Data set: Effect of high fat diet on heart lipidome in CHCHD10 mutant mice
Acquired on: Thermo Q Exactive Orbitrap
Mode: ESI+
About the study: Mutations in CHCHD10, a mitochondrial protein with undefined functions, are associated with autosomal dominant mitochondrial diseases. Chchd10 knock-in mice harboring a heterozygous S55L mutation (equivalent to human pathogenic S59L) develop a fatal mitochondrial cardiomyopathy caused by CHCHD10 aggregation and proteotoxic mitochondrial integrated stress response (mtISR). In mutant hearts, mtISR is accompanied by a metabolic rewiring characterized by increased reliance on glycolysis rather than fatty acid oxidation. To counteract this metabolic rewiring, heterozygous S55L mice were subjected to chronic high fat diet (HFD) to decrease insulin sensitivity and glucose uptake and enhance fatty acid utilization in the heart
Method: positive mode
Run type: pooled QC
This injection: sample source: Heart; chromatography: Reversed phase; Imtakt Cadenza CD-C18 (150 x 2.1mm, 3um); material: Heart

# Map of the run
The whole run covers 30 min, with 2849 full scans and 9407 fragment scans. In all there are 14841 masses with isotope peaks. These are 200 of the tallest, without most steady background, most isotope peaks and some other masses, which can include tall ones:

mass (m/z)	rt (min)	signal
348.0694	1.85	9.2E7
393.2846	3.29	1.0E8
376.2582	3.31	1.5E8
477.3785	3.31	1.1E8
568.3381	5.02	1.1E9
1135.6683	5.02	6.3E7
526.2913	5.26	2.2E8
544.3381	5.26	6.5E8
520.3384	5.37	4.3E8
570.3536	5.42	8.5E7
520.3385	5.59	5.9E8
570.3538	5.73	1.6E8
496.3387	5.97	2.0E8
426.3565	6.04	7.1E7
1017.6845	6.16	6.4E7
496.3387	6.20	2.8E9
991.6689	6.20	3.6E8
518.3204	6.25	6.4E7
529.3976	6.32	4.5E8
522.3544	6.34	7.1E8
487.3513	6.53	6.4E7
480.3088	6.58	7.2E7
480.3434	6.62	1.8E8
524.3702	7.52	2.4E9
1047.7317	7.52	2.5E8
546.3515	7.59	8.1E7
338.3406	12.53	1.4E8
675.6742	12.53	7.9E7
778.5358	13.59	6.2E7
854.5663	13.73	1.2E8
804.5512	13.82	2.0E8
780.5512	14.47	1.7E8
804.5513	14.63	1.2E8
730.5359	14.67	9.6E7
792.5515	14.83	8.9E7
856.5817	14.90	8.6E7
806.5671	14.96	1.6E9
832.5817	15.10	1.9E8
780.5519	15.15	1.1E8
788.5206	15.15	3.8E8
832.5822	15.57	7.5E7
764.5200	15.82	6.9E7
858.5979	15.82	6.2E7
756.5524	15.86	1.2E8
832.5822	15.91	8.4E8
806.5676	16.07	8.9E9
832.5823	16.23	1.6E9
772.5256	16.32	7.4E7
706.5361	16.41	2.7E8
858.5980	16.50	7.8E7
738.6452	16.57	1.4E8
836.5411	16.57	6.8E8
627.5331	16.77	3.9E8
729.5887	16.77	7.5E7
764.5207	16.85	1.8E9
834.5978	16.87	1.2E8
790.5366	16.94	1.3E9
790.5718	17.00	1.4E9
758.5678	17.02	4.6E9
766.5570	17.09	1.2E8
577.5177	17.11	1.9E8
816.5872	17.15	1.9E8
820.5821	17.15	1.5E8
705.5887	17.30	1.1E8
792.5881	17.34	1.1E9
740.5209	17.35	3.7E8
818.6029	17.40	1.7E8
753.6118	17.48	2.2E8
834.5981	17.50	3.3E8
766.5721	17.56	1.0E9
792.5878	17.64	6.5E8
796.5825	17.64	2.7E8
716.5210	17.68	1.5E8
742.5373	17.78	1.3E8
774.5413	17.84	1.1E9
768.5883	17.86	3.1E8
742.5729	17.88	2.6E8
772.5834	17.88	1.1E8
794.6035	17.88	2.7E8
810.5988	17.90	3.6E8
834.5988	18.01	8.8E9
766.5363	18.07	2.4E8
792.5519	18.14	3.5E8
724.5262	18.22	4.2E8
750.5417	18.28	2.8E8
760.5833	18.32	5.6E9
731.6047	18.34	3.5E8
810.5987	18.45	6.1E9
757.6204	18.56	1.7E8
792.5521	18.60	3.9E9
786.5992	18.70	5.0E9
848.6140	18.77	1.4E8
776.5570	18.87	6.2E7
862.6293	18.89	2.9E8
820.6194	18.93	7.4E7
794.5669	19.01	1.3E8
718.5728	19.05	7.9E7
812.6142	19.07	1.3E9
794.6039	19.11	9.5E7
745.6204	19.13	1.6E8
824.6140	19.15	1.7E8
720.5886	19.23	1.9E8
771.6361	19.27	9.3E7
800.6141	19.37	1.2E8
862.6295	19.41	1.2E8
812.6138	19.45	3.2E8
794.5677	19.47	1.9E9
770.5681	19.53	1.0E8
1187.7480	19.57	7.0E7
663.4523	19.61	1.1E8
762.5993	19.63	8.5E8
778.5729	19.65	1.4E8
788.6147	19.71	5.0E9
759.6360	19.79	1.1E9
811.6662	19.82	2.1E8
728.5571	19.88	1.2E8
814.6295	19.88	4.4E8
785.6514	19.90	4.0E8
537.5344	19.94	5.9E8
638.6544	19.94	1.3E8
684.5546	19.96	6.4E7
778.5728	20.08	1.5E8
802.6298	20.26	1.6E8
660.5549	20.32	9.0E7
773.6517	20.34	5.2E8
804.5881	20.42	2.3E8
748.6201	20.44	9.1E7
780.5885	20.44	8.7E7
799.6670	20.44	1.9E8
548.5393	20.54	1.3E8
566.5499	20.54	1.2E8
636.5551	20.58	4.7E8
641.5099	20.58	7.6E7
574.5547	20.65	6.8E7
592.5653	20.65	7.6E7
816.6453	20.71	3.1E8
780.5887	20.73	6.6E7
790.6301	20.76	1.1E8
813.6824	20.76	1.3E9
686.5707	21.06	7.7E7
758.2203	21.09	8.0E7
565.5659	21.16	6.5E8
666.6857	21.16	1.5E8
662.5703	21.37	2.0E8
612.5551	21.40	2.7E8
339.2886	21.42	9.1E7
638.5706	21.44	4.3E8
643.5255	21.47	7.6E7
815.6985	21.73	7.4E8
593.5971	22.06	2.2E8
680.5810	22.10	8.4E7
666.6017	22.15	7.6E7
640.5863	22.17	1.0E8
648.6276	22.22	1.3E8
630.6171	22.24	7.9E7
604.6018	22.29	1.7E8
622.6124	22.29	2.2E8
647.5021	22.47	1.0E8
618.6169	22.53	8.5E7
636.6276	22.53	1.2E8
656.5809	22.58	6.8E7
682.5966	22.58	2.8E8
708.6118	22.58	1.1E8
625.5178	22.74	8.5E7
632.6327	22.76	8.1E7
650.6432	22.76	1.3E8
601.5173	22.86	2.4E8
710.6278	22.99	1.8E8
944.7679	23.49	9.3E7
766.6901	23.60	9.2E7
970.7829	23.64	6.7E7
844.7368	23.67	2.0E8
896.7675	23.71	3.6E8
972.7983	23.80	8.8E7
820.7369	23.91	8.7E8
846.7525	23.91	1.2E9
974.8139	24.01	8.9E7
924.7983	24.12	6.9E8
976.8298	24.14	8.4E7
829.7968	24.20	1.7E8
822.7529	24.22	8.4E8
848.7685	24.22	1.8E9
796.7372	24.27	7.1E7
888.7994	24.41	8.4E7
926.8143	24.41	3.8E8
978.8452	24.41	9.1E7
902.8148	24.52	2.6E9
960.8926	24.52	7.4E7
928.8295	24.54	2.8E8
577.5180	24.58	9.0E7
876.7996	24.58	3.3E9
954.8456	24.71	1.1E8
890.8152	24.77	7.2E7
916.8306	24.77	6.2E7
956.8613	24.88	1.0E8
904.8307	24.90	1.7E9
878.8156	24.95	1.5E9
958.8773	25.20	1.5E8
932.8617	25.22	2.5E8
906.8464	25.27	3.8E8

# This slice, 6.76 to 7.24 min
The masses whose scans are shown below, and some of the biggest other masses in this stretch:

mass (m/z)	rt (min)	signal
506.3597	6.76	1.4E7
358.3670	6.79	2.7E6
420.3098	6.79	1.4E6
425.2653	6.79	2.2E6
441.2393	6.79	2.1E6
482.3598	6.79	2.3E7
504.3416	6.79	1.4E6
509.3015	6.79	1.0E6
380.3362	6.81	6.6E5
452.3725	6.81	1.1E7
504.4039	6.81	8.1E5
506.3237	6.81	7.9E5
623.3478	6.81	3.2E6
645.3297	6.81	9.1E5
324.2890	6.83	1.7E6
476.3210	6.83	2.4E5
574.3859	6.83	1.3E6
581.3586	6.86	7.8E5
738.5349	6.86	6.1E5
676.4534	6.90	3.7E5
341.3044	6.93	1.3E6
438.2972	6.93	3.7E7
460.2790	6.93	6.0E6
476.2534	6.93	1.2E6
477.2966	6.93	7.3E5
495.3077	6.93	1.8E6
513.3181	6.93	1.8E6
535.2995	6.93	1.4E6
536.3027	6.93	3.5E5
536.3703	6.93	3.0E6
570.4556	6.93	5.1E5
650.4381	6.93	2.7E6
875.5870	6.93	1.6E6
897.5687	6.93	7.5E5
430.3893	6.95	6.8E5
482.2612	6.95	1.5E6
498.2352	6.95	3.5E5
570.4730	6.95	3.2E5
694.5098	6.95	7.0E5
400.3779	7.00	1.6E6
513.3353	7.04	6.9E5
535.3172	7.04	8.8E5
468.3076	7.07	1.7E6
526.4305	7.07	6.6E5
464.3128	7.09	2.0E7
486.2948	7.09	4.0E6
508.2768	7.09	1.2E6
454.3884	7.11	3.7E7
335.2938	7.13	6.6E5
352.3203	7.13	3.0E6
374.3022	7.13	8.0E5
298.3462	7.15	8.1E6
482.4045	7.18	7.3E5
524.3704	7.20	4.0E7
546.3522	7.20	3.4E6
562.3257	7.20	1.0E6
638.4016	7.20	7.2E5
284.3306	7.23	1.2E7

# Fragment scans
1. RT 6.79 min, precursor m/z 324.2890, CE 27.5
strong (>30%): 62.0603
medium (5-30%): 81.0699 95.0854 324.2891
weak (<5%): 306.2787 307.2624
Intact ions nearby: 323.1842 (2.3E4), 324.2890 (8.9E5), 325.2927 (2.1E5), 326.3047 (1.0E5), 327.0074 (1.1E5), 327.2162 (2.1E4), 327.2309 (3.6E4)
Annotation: [M+H]+ of NAE 18:2, C20H37NO2.
Peaks:
  62.0603 C2H8NO+
  81.0699 C6H9+
  95.0854 C7H11+
  306.2787 C20H36NO+ loss of H2O
  307.2624 C20H35O2+ loss of NH3
  324.2891 C20H38NO2+ (precursor)

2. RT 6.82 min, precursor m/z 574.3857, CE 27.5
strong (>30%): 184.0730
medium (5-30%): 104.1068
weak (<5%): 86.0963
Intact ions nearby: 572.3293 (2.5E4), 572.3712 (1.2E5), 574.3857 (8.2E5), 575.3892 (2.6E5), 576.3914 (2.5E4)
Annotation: lysophosphatidylcholine; LPC 22:3; C30H56NO7P; [M+H]+.
Peaks:
  104.1068 C5H14NO+

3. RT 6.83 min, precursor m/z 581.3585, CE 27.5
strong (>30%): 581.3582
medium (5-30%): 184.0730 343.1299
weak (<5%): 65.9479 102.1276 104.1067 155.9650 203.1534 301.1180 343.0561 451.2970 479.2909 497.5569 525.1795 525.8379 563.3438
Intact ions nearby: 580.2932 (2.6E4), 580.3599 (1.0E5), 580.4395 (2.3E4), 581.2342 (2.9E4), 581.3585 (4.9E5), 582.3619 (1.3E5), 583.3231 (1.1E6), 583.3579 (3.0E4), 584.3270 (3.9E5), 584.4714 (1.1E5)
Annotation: Small ions: 104.1067 C5H14NO+, 102.1276 C6H16N+.

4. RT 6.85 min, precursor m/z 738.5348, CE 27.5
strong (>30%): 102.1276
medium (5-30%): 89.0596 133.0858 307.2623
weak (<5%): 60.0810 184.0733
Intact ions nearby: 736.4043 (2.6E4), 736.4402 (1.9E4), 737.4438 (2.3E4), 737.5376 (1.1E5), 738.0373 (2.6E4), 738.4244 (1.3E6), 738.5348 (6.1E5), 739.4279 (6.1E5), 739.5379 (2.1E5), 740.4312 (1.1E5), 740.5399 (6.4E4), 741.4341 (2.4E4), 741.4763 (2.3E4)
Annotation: Ranked ion formulas (unconfirmed): C38H76NO12+, score 0.90. If C38H76NO12+: assigned product ions: 307.2623 C20H35O2+, 133.0858 C6H13O3+, 89.0596 C4H9O2+. The spectrum may be mixed.

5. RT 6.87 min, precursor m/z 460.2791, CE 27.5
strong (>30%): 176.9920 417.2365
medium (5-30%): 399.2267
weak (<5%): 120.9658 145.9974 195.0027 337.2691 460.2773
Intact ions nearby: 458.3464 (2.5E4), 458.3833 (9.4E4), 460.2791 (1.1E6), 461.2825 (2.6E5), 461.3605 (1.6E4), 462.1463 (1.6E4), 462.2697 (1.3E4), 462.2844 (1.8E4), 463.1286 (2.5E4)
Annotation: A weak lead: LPE O-16:1, C21H44NO6P, [M+Na]+.
Peaks:
  145.9974 C2H6NNaO3P+
  176.9920 C3H7NaO5P+
  195.0027 C3H9NaO6P+
  399.2267 C19H37NaO5P+ loss of C2H7NO
  417.2365 C19H39NaO6P+ loss of C2H5N
  460.2773 C21H44NNaO6P+ (precursor)

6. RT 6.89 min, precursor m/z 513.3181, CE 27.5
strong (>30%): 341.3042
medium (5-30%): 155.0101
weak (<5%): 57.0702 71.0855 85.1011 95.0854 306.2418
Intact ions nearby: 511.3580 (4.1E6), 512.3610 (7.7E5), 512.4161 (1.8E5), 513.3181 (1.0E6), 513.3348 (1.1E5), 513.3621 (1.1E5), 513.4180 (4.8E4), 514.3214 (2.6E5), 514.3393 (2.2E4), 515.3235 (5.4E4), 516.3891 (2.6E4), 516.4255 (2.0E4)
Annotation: A weak lead: LPG 18:0, C24H49O9P, [M+H]+.
Peaks:
  57.0702 C4H9+
  71.0855 C5H11+
  95.0854 C7H11+
  155.0101 C3H8O5P+
  341.3042 C21H41O3+

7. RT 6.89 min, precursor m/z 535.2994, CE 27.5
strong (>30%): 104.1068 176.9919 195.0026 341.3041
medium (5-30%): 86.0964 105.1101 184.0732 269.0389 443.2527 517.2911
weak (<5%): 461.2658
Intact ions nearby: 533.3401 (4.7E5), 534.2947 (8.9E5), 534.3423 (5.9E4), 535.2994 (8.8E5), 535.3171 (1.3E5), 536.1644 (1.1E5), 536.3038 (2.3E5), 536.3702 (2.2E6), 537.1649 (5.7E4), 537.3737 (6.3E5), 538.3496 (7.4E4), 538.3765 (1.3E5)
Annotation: Elutes with scan 6, and together they fit one molecule, C24H49O9P, as [M+H]+ there and [M+Na]+ here. Likely the lipid LPG 18:0 (C24H49O9P, [M+Na]+).
Peaks:
  176.9919 C3H7NaO5P+
  195.0026 C3H9NaO6P+
  341.3041 C21H41O3+
  443.2527 C21H41NaO6P+ loss of C3H8O3
  517.2911 C24H47NaO8P+ loss of H2O

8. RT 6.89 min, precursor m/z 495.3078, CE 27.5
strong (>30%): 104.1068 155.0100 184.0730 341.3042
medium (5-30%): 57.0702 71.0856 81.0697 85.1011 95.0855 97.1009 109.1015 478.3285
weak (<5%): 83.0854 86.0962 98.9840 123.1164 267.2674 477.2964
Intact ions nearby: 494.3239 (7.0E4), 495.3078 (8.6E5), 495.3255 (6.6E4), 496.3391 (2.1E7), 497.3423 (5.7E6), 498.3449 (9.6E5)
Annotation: Elutes with scan 6, and the two masses fit one molecule, C24H49O9P, as [M+H]+ there and [M+H-H2O]+ here. Going by this scan only: Small ions: 109.1015 C8H13+, 104.1068 C5H14NO+, 97.1009 C7H13+, 95.0855 C7H11+, 85.1011 C6H13+, 81.0697 C6H9+, 71.0856 C5H11+, 57.0702 C4H9+.

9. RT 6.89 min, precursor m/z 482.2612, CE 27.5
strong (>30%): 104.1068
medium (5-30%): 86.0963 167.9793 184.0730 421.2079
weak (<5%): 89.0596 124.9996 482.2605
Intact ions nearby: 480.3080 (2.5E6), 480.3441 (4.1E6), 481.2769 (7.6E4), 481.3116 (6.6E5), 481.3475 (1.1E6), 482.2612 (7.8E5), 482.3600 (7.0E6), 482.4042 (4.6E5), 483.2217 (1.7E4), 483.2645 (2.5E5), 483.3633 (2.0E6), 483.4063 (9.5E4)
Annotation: Appears at about the same time as scan 5, and the two masses fit one molecule, C21H44NO6P, as [M+Na]+ there and [M+2Na-H]+ here. Without that clue: Ranked ion formulas (unconfirmed): C25H37N3NaO5+, score 0.55. The first would be C25H37N3O5 as [M+Na]+. If C25H37N3NaO5+: assigned product ions: 421.2079 C23H30N2NaO4+, 104.1068 C5H14NO+, 86.0963 C5H12N+. The spectrum may be mixed.

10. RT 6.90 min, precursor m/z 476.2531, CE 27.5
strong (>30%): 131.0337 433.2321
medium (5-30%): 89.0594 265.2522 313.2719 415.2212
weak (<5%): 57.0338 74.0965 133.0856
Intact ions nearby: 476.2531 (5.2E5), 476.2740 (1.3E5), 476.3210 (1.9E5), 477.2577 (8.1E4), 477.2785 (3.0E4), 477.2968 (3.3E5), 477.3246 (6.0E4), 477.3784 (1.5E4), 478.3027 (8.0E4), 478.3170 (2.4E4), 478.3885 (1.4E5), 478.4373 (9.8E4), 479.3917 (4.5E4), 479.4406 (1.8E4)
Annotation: Elutes with scan 5, and together they fit one molecule, C21H44NO6P, as [M+Na]+ there and [M+K]+ here. The ion is then C21H44KNO6P+.

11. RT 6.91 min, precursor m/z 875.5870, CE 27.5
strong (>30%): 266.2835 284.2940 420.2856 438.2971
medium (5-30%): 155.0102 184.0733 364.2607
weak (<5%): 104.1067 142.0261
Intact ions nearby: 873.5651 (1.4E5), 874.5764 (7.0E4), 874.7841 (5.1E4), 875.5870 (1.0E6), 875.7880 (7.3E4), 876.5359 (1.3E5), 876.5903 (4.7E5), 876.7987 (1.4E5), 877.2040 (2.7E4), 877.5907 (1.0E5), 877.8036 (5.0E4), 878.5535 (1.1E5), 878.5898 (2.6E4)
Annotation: Comes out with scan 5, and the two masses fit one molecule, C21H44NO6P, as [M+Na]+ there and [2M+H]+ here. So this ion is probably C42H89N2O12P2+.
Peaks:
  155.0102 C3H8O5P+
  266.2835 C18H36N+
  284.2940 C18H38NO+
  364.2607 C18H39NO4P+
  420.2856 C21H43NO5P+
  438.2971 C21H45NO6P+

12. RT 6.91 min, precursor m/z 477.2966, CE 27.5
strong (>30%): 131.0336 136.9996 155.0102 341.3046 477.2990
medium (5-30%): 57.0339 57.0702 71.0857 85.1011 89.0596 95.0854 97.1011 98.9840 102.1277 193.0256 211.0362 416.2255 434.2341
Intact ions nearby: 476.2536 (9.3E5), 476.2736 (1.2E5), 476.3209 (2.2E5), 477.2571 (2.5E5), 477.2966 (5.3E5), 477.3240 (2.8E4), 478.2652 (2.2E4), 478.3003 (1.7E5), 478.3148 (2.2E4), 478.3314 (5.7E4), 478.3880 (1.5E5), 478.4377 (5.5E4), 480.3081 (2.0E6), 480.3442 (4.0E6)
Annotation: Small ions: 131.0336 C5H7O4+, 102.1277 C6H16N+, 97.1011 C7H13+, 95.0854 C7H11+, 89.0596 C4H9O2+, 85.1011 C6H13+, 71.0857 C5H11+, 57.0702 C4H9+, 57.0339 C3H5O+.

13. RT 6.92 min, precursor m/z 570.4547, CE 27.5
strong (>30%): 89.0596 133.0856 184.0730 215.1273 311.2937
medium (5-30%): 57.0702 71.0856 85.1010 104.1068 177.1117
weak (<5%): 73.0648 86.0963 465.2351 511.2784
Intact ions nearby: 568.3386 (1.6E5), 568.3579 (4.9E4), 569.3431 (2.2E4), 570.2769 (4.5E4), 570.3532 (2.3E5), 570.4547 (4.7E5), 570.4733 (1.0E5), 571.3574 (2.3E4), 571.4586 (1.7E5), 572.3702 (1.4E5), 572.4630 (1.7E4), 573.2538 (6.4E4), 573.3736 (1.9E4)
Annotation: Small ions: 133.0856 C6H13O3+, 104.1068 C5H14NO+, 89.0596 C4H9O2+, 85.1010 C6H13+, 71.0856 C5H11+, 57.0702 C4H9+.

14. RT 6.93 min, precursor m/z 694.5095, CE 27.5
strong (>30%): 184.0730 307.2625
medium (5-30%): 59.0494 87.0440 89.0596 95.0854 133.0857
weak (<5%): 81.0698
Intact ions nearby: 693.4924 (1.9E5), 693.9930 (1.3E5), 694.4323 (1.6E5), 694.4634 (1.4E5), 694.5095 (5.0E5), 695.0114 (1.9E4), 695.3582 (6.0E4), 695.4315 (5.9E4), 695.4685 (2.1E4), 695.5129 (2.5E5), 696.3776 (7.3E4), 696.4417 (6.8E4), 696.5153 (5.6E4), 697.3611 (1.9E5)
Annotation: Small ions: 133.0857 C6H13O3+, 95.0854 C7H11+, 89.0596 C4H9O2+, 87.0440 C4H7O2+, 59.0494 C3H7O+.

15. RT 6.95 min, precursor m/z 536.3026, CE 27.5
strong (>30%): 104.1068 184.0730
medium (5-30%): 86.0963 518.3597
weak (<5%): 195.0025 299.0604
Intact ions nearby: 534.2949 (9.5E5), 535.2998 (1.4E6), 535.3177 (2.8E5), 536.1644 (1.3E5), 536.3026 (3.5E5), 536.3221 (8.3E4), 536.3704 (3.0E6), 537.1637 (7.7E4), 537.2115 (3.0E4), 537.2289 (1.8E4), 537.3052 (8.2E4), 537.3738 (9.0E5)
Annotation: Small ions: 104.1068 C5H14NO+, 86.0963 C5H12N+. The spectrum may be mixed.

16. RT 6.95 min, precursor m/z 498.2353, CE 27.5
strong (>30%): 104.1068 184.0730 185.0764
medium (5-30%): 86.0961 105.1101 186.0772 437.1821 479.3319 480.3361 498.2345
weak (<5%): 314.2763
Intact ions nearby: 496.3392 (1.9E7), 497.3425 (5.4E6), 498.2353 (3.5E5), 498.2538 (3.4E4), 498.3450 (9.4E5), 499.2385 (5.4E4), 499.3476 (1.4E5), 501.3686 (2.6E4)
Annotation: Best ion formula, uncertain: C21H43KNNaO6P+. Another ion of the same compound would help confirm this. The spectrum may be mixed.
Peaks:
  86.0961 C5H12N+
  104.1068 C5H14NO+
  437.1821 C19H36KNaO5P+ loss of C2H7NO
  498.2345 C21H43KNNaO6P+ (precursor)

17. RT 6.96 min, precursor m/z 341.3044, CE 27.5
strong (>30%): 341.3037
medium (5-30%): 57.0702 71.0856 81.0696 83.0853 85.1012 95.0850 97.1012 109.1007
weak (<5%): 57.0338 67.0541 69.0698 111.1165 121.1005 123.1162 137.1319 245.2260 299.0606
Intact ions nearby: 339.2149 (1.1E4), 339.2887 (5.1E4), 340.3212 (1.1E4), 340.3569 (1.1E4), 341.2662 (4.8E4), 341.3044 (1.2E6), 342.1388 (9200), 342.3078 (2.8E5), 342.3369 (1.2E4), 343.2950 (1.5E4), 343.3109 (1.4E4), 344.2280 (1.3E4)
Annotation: Ion formula C21H41O3+; adduct and structure open. Class: Glycerolipids.
Peaks:
  57.0338 C3H5O+
  57.0702 C4H9+
  67.0541 C5H7+
  69.0698 C5H9+
  71.0856 C5H11+
  81.0696 C6H9+
  83.0853 C6H11+
  85.1012 C6H13+
  95.0850 C7H11+
  97.1012 C7H13+
  109.1007 C8H13+
  111.1165 C8H15+
  121.1005 C9H13+
  123.1162 C9H15+
  137.1319 C10H17+
  245.2260 C18H29+
  341.3037 C21H41O3+ (precursor)

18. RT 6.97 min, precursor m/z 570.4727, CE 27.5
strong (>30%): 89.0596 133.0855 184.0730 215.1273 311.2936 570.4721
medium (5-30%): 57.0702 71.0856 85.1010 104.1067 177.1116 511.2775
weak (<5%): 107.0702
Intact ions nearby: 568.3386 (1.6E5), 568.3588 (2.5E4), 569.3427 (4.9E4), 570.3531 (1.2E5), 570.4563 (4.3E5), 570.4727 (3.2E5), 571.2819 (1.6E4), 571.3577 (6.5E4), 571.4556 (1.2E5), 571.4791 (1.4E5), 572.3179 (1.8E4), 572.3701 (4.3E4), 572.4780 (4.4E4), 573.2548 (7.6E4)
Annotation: Small ions: 133.0855 C6H13O3+, 104.1067 C5H14NO+, 89.0596 C4H9O2+, 85.1010 C6H13+, 71.0856 C5H11+, 57.0702 C4H9+. The spectrum may be mixed.

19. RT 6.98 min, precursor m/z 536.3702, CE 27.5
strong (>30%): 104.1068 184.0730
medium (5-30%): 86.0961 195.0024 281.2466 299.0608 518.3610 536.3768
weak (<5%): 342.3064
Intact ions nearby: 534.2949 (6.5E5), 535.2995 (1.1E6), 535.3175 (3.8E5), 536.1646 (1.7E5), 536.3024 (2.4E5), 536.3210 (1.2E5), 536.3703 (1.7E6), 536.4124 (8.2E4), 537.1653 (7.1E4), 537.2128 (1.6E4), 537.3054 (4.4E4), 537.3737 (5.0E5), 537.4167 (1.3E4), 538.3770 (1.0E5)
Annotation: Level 3: LPC 19:1 | C27H54NO7P | [M+H]+.
Peaks:
  86.0961 C5H12N+
  104.1068 C5H14NO+
  281.2466 C18H33O2+
  518.3610 C27H53NO6P+ loss of H2O

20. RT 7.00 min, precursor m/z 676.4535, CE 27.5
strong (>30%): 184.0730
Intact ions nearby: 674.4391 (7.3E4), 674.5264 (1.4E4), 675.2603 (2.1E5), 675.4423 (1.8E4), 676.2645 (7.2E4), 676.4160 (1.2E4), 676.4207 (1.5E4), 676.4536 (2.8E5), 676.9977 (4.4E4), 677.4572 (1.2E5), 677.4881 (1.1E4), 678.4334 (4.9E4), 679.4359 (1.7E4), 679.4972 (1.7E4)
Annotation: Best ion formula, uncertain: C35H67NO9P+.

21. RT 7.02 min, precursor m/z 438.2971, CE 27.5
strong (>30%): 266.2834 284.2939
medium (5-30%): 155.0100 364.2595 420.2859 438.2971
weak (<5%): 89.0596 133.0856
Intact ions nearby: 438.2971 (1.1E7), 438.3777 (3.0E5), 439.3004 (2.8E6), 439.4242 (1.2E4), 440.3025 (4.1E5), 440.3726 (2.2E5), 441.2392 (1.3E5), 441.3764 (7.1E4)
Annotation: Elutes with scan 5, and together they fit one molecule, C21H44NO6P, as [M+Na]+ there and [M+H]+ here. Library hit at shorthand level: LPE O-16:1 | C21H44NO6P | [M+H]+.
Peaks:
  155.0100 C3H8O5P+
  266.2834 C18H36N+
  284.2939 C18H38NO+
  364.2595 C18H39NO4P+ loss of C3H6O2
  420.2859 C21H43NO5P+ loss of H2O
  438.2971 C21H45NO6P+ (precursor)

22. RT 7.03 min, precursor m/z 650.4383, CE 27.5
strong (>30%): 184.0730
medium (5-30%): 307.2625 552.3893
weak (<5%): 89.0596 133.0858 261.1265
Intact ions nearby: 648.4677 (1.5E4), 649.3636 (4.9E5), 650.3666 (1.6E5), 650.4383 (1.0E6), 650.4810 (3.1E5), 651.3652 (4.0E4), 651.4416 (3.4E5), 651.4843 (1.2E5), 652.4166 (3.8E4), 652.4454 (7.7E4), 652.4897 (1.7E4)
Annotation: Best ion formula, uncertain: C33H65NO9P+.
Peaks:
  307.2625 C20H35O2+

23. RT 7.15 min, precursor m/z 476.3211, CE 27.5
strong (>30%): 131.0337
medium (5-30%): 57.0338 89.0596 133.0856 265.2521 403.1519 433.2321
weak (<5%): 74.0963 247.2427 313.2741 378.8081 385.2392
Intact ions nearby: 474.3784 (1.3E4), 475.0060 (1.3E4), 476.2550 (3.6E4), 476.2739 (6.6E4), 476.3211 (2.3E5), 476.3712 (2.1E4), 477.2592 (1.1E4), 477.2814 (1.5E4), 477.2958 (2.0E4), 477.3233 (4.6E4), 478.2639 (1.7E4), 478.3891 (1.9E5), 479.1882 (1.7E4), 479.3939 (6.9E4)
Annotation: Small ions: 133.0856 C6H13O3+, 131.0337 C5H7O4+, 89.0596 C4H9O2+, 57.0338 C3H5O+.

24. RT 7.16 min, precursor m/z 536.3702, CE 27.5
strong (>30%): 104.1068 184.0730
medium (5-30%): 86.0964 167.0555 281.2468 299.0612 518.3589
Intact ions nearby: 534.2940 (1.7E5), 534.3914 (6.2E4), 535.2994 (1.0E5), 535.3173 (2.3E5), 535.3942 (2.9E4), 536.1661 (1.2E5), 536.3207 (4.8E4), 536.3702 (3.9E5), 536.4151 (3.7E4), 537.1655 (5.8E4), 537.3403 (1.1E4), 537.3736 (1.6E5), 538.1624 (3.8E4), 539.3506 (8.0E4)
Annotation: [M+H]+ of LPC 19:1, C27H54NO7P (rule-based lipid annotation).
Peaks:
  86.0964 C5H12N+
  104.1068 C5H14NO+
  281.2468 C18H33O2+
  518.3589 C27H53NO6P+ loss of H2O

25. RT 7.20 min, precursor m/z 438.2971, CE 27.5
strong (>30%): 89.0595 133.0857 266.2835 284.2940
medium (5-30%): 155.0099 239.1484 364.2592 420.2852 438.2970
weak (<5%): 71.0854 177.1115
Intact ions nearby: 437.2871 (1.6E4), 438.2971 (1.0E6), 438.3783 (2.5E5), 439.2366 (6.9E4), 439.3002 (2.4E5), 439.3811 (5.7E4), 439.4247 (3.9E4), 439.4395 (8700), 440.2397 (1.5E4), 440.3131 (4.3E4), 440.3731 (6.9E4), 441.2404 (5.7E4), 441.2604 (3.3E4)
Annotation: This mass peaks at the same time as that of scan 5, and together they fit one molecule, C21H44NO6P, as [M+Na]+ there and [M+H]+ here. Tentative: LPE O-16:1 (C21H44NO6P, [M+H]+).
Peaks:
  266.2835 C18H36N+
  284.2940 C18H38NO+
  438.2970 C21H45NO6P+ (precursor)

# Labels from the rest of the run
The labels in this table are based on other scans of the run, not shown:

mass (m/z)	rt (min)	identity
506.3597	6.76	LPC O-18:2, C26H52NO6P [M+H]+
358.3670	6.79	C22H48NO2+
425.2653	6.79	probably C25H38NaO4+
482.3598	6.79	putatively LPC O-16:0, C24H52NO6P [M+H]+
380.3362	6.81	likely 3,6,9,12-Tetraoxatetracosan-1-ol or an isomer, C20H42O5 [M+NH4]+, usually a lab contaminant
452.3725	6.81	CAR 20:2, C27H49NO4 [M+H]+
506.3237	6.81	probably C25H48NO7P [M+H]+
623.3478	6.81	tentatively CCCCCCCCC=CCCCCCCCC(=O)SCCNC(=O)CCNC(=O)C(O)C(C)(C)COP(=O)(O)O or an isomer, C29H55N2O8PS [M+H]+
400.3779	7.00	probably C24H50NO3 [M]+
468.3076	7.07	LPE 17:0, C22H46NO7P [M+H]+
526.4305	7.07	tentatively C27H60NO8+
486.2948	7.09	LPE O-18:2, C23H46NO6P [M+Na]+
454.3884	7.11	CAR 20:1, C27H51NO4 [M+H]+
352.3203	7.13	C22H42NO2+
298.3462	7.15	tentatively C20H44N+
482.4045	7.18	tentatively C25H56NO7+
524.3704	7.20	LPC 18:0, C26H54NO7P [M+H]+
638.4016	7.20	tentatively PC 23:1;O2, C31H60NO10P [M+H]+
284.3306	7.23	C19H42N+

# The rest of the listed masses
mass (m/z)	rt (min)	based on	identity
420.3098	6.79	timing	probably [M+NH4]+ of the molecule that gives 425.2653 (C25H38O4)
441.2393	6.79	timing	probably [M+K]+ of the molecule that gives 425.2653 (C25H38O4)
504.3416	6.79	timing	probably [M+Na]+ of the molecule that gives 482.3598 (putatively LPC O-16:0)
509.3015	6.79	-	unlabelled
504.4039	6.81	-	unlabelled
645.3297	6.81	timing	probably [M+Na]+ of the molecule that gives 623.3478 (C29H55N2O8PS)
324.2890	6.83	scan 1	NAE 18:2, C20H37NO2 [M+H]+
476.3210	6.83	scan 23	unlabelled
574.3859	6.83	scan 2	LPC 22:3, C30H56NO7P [M+H]+
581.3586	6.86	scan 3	unlabelled
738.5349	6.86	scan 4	unlabelled
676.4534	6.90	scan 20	tentatively C35H67NO9P+
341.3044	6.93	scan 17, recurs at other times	C21H41O3+ (perhaps background, or a peak's tail)
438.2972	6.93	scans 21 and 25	putatively LPE O-16:1, C21H44NO6P [M+H]+
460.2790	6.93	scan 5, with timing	probably [M+Na]+ of the molecule that gives 438.2972 (putatively LPE O-16:1)
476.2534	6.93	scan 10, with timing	probably [M+K]+ of the molecule that gives 438.2972 (putatively LPE O-16:1)
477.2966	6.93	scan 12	unlabelled
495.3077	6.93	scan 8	unlabelled
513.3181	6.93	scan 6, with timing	probably [M+H]+ of the molecule that gives 535.2995 (likely LPG 18:0)
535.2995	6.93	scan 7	likely LPG 18:0, C24H49O9P [M+Na]+
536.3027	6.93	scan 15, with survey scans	probably an isotope peak of 535.2995
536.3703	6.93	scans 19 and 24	LPC 19:1, C27H54NO7P [M+H]+
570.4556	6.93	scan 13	unlabelled
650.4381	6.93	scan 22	tentatively C33H65NO9P+
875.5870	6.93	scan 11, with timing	probably [2M+H]+ of the molecule that gives 438.2972 (putatively LPE O-16:1)
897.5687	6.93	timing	probably [2M+Na]+ of the molecule that gives 438.2972 (putatively LPE O-16:1)
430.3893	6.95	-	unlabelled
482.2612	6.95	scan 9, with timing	probably [M+2Na-H]+ of the molecule that gives 438.2972 (putatively LPE O-16:1)
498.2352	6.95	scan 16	tentatively C21H43KNNaO6P+ (the spectrum may be mixed)
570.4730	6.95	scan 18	unlabelled
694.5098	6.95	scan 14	unlabelled
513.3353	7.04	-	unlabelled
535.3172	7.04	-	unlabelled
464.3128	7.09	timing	probably [M+H]+ of the molecule that gives 486.2948 (LPE O-18:2)
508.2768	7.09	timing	probably [M+2Na-H]+ of the molecule that gives 486.2948 (LPE O-18:2)
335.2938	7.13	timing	probably [M+H-NH3]+ of the molecule that gives 352.3203 (C22H41NO2)
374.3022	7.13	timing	probably [M+Na]+ of the molecule that gives 352.3203 (C22H41NO2)
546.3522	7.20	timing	probably [M+Na]+ of the molecule that gives 524.3704 (LPC 18:0)
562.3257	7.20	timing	probably [M+K]+ of the molecule that gives 524.3704 (LPC 18:0)

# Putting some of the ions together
- At 6.79 min, 2 masses probably come from one molecule, putatively LPC O-16:0 (C24H52NO6P): 482.3598 [M+H]+ and 504.3416 [M+Na]+.
- At 6.79 min, 3 masses probably come from one molecule, C25H38O4: 425.2653 [M+Na]+, 420.3098 [M+NH4]+ and 441.2393 [M+K]+.
- At 6.81 min, 2 masses probably come from one molecule, tentatively CCCCCCCCC=CCCCCCCCC(=O)SCCNC(=O)CCNC(=O)C(O)C(C)(C)COP(=O)(O)O or an isomer (C29H55N2O8PS): 623.3478 [M+H]+ and 645.3297 [M+Na]+.
- At 6.93 min, 6 masses probably come from one molecule, putatively LPE O-16:1 (C21H44NO6P): 438.2972 [M+H]+, 460.2790 [M+Na]+, 476.2534 [M+K]+, 482.2612 [M+2Na-H]+, 875.5870 [2M+H]+ and 897.5687 [2M+Na]+.
- At 6.93 min, 2 masses probably come from one molecule, likely LPG 18:0 (C24H49O9P): 535.2995 [M+Na]+ and 513.3181 [M+H]+.
- At 7.09 min, 3 masses probably come from one molecule, LPE O-18:2 (C23H46NO6P): 486.2948 [M+Na]+, 464.3128 [M+H]+ and 508.2768 [M+2Na-H]+.
- At 7.13 min, 3 masses probably come from one molecule, C22H41NO2: 352.3203 [M+H]+, 374.3022 [M+Na]+ and 335.2938 [M+H-NH3]+.
- At 7.20 min, 3 masses probably come from one molecule, LPC 18:0 (C26H54NO7P): 524.3704 [M+H]+, 546.3522 [M+Na]+ and 562.3257 [M+K]+.